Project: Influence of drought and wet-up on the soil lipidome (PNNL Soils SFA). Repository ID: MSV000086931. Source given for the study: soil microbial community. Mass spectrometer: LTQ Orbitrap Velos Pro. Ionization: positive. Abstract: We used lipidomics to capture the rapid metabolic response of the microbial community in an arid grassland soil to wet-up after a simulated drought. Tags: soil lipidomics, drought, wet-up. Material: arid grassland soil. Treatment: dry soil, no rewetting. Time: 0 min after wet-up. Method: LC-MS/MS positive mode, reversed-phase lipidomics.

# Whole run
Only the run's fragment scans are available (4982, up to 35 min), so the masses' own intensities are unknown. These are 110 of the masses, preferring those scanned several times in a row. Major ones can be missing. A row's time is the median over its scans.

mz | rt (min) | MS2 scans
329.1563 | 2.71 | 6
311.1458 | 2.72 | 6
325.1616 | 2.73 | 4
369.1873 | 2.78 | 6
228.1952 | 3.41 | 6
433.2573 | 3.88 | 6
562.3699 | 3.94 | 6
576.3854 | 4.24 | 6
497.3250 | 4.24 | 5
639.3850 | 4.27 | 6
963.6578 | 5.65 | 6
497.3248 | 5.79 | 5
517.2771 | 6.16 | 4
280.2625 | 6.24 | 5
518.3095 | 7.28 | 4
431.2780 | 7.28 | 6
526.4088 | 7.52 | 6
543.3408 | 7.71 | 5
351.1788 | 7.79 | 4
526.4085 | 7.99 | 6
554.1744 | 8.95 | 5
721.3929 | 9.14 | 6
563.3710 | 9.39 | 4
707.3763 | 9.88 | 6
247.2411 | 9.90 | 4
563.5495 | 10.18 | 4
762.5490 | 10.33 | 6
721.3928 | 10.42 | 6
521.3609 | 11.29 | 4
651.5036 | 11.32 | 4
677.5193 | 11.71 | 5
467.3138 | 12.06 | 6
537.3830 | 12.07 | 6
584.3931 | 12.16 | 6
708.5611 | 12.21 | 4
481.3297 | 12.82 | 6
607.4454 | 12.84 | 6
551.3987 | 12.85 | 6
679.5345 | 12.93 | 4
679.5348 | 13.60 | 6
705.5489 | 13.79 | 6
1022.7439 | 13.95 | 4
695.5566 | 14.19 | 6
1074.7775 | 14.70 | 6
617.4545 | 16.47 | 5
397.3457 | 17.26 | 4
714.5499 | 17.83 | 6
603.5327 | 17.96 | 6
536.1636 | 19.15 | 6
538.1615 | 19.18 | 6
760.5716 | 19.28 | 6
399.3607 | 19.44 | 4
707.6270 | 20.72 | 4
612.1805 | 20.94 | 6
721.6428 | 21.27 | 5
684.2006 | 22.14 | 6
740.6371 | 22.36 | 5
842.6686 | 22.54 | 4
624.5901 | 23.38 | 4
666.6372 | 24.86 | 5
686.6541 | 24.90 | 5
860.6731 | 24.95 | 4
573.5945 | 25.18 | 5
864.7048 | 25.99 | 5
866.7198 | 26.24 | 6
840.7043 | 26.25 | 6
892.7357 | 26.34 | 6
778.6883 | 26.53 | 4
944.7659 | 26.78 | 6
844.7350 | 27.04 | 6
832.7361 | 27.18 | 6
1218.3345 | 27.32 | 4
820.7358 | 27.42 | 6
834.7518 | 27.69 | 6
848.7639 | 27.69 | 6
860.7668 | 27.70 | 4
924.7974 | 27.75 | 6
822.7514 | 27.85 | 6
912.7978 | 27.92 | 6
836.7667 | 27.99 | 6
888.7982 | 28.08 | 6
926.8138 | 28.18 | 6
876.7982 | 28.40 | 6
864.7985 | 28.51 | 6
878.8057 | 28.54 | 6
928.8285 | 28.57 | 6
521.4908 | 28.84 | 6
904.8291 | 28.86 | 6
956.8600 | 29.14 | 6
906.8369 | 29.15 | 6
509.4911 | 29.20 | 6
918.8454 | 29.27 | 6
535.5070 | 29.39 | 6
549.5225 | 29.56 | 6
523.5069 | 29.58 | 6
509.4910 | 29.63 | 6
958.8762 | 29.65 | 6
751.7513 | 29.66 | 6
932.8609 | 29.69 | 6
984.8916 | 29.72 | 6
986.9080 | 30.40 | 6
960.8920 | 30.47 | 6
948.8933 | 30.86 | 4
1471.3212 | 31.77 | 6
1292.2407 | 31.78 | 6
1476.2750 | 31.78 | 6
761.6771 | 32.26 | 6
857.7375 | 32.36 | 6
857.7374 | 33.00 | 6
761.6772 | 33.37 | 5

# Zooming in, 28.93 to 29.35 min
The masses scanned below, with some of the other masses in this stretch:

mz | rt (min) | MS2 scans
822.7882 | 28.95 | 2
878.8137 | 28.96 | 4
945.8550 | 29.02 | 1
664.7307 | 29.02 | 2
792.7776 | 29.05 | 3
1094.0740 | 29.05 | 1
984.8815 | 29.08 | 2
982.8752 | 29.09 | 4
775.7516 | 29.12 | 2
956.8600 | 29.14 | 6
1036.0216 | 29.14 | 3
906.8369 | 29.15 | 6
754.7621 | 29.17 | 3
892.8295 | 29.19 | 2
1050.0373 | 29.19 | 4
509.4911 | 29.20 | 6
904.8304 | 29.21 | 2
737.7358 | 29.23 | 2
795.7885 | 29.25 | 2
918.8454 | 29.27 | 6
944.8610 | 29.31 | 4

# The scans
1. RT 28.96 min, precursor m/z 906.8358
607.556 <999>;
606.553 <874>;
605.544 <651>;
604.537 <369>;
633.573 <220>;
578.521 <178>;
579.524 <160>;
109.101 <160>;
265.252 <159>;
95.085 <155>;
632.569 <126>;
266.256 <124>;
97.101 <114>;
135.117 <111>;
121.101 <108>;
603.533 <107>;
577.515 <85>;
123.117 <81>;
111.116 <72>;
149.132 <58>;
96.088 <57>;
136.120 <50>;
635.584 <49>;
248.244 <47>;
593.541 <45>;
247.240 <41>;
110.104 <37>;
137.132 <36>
Best ion formula, uncertain: C57H110NO6+. The selected precursor is its M+2 isotope peak.

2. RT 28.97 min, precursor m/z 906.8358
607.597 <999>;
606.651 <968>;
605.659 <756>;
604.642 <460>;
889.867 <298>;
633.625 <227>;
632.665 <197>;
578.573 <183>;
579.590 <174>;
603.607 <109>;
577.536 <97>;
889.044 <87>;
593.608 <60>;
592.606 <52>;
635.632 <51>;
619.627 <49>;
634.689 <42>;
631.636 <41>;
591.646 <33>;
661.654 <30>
Best ion formula, uncertain: C57H110NO6+. The selected precursor is its M+2 isotope peak.

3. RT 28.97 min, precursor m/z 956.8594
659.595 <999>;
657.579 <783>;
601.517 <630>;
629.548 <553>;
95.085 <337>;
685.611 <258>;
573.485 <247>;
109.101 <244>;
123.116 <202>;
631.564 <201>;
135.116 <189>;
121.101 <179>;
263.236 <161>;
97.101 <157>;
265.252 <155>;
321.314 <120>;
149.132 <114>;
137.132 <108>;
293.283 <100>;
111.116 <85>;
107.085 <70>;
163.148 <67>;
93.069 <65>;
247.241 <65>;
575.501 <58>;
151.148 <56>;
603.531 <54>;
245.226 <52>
Assigned ions: 659.595 C43H79O4+, 657.579 C43H77O4+, 629.548 C41H73O4+, 601.517 C39H69O4+. triacylglycerol; TG 58:4; C61H110O6; [M+NH4]+. Only the total of carbons and double bonds is known.

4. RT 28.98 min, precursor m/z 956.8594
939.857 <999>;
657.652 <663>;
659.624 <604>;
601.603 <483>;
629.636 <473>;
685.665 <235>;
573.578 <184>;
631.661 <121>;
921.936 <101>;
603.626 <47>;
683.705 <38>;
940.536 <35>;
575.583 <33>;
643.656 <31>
Best ion formula, uncertain: C61H114NO6+.

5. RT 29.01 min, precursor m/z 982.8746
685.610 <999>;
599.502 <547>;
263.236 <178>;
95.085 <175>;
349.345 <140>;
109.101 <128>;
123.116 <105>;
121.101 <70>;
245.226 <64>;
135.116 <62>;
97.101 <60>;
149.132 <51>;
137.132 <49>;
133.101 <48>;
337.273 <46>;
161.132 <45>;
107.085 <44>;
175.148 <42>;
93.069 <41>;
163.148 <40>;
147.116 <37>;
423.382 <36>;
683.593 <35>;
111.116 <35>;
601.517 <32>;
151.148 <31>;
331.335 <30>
Fragment formulas: 685.610 C45H81O4+, 599.502 C39H67O4+, 349.345 C24H45O+, 263.236 C18H31O+, 109.101 C8H13+, 95.085 C7H11+. triacylglycerol; TG 60:5; C63H112O6; [M+NH4]+.

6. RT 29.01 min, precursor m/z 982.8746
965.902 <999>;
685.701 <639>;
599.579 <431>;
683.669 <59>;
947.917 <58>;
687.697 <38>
Best ion formula, uncertain: C63H116NO6+.

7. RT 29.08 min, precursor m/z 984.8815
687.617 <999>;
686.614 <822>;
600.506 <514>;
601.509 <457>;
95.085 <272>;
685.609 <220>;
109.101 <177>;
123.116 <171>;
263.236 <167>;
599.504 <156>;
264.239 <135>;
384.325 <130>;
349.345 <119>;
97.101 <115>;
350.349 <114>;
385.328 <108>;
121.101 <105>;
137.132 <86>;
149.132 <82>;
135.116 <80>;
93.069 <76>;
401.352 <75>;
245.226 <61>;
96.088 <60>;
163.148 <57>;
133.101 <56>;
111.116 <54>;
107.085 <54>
Best ion formula, uncertain: C63H116NO6+. The selected precursor is its M+2 isotope peak.

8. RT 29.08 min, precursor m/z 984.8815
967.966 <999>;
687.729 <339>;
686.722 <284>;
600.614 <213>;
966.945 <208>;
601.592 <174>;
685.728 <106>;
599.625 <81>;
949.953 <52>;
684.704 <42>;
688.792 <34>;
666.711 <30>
Best ion formula, uncertain: C63H116NO6+. The selected precursor is its M+2 isotope peak.

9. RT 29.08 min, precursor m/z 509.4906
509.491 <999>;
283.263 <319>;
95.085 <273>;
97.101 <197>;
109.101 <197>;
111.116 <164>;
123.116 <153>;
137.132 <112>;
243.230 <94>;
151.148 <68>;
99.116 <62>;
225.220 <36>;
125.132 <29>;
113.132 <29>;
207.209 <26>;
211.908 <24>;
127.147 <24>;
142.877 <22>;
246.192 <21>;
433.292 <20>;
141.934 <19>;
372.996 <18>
Peaks explained: 283.263 C18H35O2+, 123.116 C9H15+, 111.116 C8H15+, 109.101 C8H13+, 97.101 C7H13+, 95.085 C7H11+. Best ion formula, uncertain: C33H65O3+. (p = 0.66)

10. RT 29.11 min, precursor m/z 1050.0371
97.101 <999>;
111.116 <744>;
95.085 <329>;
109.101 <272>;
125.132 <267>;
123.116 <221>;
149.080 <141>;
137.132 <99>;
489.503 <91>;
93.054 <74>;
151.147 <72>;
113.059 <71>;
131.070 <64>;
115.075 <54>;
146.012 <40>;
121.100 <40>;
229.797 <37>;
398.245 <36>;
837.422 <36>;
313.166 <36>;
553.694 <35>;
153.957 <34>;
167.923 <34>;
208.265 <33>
Fragments with one fitting formula: 125.132 C9H17+, 111.116 C8H15+, 109.101 C8H13+, 97.101 C7H13+, 95.085 C7H11+.

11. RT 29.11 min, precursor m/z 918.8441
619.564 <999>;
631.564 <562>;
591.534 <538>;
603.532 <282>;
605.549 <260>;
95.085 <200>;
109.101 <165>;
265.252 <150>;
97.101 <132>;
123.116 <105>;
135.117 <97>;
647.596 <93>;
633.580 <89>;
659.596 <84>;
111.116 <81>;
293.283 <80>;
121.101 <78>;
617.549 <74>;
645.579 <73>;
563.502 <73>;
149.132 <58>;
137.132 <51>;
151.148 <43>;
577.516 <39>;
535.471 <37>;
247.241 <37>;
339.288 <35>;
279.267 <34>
Peaks explained: 631.564 C41H75O4+, 619.564 C40H75O4+. Level 3: TG 55:2 | C58H108O6 | [M+NH4]+.

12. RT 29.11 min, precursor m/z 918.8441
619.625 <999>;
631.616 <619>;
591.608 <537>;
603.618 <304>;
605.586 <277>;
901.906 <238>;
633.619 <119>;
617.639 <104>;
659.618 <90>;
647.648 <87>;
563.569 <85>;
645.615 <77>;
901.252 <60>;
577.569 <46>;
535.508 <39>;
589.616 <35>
Assigned ions: 659.618 C40H83O6+, 645.615 C43H81O3+, 605.586 C40H77O3+. Composition C58H112NO6+; not identified further.

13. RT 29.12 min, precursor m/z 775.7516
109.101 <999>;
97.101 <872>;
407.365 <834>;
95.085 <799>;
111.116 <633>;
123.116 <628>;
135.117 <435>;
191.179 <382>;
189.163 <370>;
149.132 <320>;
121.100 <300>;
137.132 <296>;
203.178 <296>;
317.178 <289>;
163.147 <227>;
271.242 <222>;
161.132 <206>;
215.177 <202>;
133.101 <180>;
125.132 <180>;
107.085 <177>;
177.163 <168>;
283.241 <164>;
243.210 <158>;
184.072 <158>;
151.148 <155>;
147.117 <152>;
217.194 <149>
Best ion formula, uncertain: C51H99O4+. Another ion of the same compound would help confirm this. (p = 0.55)

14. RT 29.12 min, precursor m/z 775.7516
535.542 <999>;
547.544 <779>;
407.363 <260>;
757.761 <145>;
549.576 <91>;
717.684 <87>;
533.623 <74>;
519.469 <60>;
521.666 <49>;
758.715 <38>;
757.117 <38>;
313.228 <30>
Best ion formula, uncertain: C51H99O4+. Another ion of the same compound would help confirm this. (p = 0.55)

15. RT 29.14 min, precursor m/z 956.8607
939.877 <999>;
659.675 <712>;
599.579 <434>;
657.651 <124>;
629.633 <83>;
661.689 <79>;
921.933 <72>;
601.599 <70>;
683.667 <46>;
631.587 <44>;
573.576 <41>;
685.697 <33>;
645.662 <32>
Fragments: 683.667 C47H87O2+, 657.651 C45H85O2+. Best ion formula, uncertain: C61H114NO6+.

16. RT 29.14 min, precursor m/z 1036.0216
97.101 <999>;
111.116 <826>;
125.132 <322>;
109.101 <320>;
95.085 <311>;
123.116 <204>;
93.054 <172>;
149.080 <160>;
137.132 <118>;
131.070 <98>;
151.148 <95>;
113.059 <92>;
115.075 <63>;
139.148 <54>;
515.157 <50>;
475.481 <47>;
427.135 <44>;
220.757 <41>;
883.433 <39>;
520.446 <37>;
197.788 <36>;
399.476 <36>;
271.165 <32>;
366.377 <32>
Fragments with one fitting formula: 125.132 C9H17+, 111.116 C8H15+, 109.101 C8H13+, 97.101 C7H13+, 95.085 C7H11+.

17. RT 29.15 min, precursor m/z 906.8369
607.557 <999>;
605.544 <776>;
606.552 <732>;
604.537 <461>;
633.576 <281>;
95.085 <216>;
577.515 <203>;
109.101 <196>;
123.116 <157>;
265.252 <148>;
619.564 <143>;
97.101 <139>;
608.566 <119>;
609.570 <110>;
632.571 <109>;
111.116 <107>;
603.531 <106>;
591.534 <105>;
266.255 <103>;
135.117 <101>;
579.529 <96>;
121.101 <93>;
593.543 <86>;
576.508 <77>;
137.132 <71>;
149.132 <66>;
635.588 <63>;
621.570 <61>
Composition C57H110NO6+; not identified further. The selected precursor is its M+2 isotope peak.

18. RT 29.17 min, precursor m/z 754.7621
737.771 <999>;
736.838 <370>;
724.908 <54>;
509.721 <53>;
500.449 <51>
Best ion formula, uncertain: C48H100NO4+. A better scan would help confirm this.

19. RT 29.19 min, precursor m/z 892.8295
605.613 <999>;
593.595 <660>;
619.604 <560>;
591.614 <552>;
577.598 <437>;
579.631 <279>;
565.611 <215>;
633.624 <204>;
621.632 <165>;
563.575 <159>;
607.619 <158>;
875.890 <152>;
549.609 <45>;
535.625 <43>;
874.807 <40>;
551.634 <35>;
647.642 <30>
Best ion formula, uncertain: C56H110NO6+. A better scan would help confirm this.

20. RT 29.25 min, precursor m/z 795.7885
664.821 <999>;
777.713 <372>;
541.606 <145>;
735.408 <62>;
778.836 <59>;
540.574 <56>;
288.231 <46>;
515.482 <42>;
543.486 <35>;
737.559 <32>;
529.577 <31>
Best ion formula, uncertain: C50H103N2O4+. Another ion of the same compound would help confirm this.

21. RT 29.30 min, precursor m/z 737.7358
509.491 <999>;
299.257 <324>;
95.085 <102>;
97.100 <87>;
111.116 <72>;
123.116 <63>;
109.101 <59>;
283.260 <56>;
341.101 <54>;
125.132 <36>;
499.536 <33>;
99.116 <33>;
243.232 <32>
Assigned product ions: 509.491 C33H65O3+, 299.257 C18H35O3+, 95.085 C7H11+. Composition C48H97O4+; not identified further. (p = 0.91) Likely class: Glycerolipids.

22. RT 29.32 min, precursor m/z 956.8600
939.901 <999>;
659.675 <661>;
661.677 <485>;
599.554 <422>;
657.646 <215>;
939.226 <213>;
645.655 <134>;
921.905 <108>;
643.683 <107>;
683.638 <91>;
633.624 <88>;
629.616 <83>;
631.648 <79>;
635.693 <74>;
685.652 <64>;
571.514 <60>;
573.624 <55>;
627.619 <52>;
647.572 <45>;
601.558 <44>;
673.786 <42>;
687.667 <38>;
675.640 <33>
Best ion formula, uncertain: C61H114NO6+.

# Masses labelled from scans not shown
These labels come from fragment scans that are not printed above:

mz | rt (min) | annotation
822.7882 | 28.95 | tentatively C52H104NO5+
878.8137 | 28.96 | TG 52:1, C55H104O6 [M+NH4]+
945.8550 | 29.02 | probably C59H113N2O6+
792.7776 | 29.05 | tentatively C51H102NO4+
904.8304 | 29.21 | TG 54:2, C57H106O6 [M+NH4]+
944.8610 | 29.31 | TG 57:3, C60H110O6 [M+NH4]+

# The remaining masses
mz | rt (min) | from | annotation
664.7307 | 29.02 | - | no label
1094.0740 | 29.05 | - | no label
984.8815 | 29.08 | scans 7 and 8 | perhaps an isotope peak of C63H116NO6+
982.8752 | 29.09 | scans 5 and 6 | TG 60:5, C63H112O6 [M+NH4]+
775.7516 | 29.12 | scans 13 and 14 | tentatively C51H99O4+
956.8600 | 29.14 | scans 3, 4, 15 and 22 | TG 58:4, C61H110O6 [M+NH4]+
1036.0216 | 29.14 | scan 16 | no label
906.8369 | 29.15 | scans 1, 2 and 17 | perhaps an isotope peak of C57H110NO6+
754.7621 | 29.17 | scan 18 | tentatively C48H100NO4+
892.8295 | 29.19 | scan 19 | tentatively C56H110NO6+
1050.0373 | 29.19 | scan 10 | no label
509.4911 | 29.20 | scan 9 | tentatively C33H65O3+
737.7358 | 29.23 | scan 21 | C48H97O4+
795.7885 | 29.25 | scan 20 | tentatively C50H103N2O4+
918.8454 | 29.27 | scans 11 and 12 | TG 55:2, C58H108O6 [M+NH4]+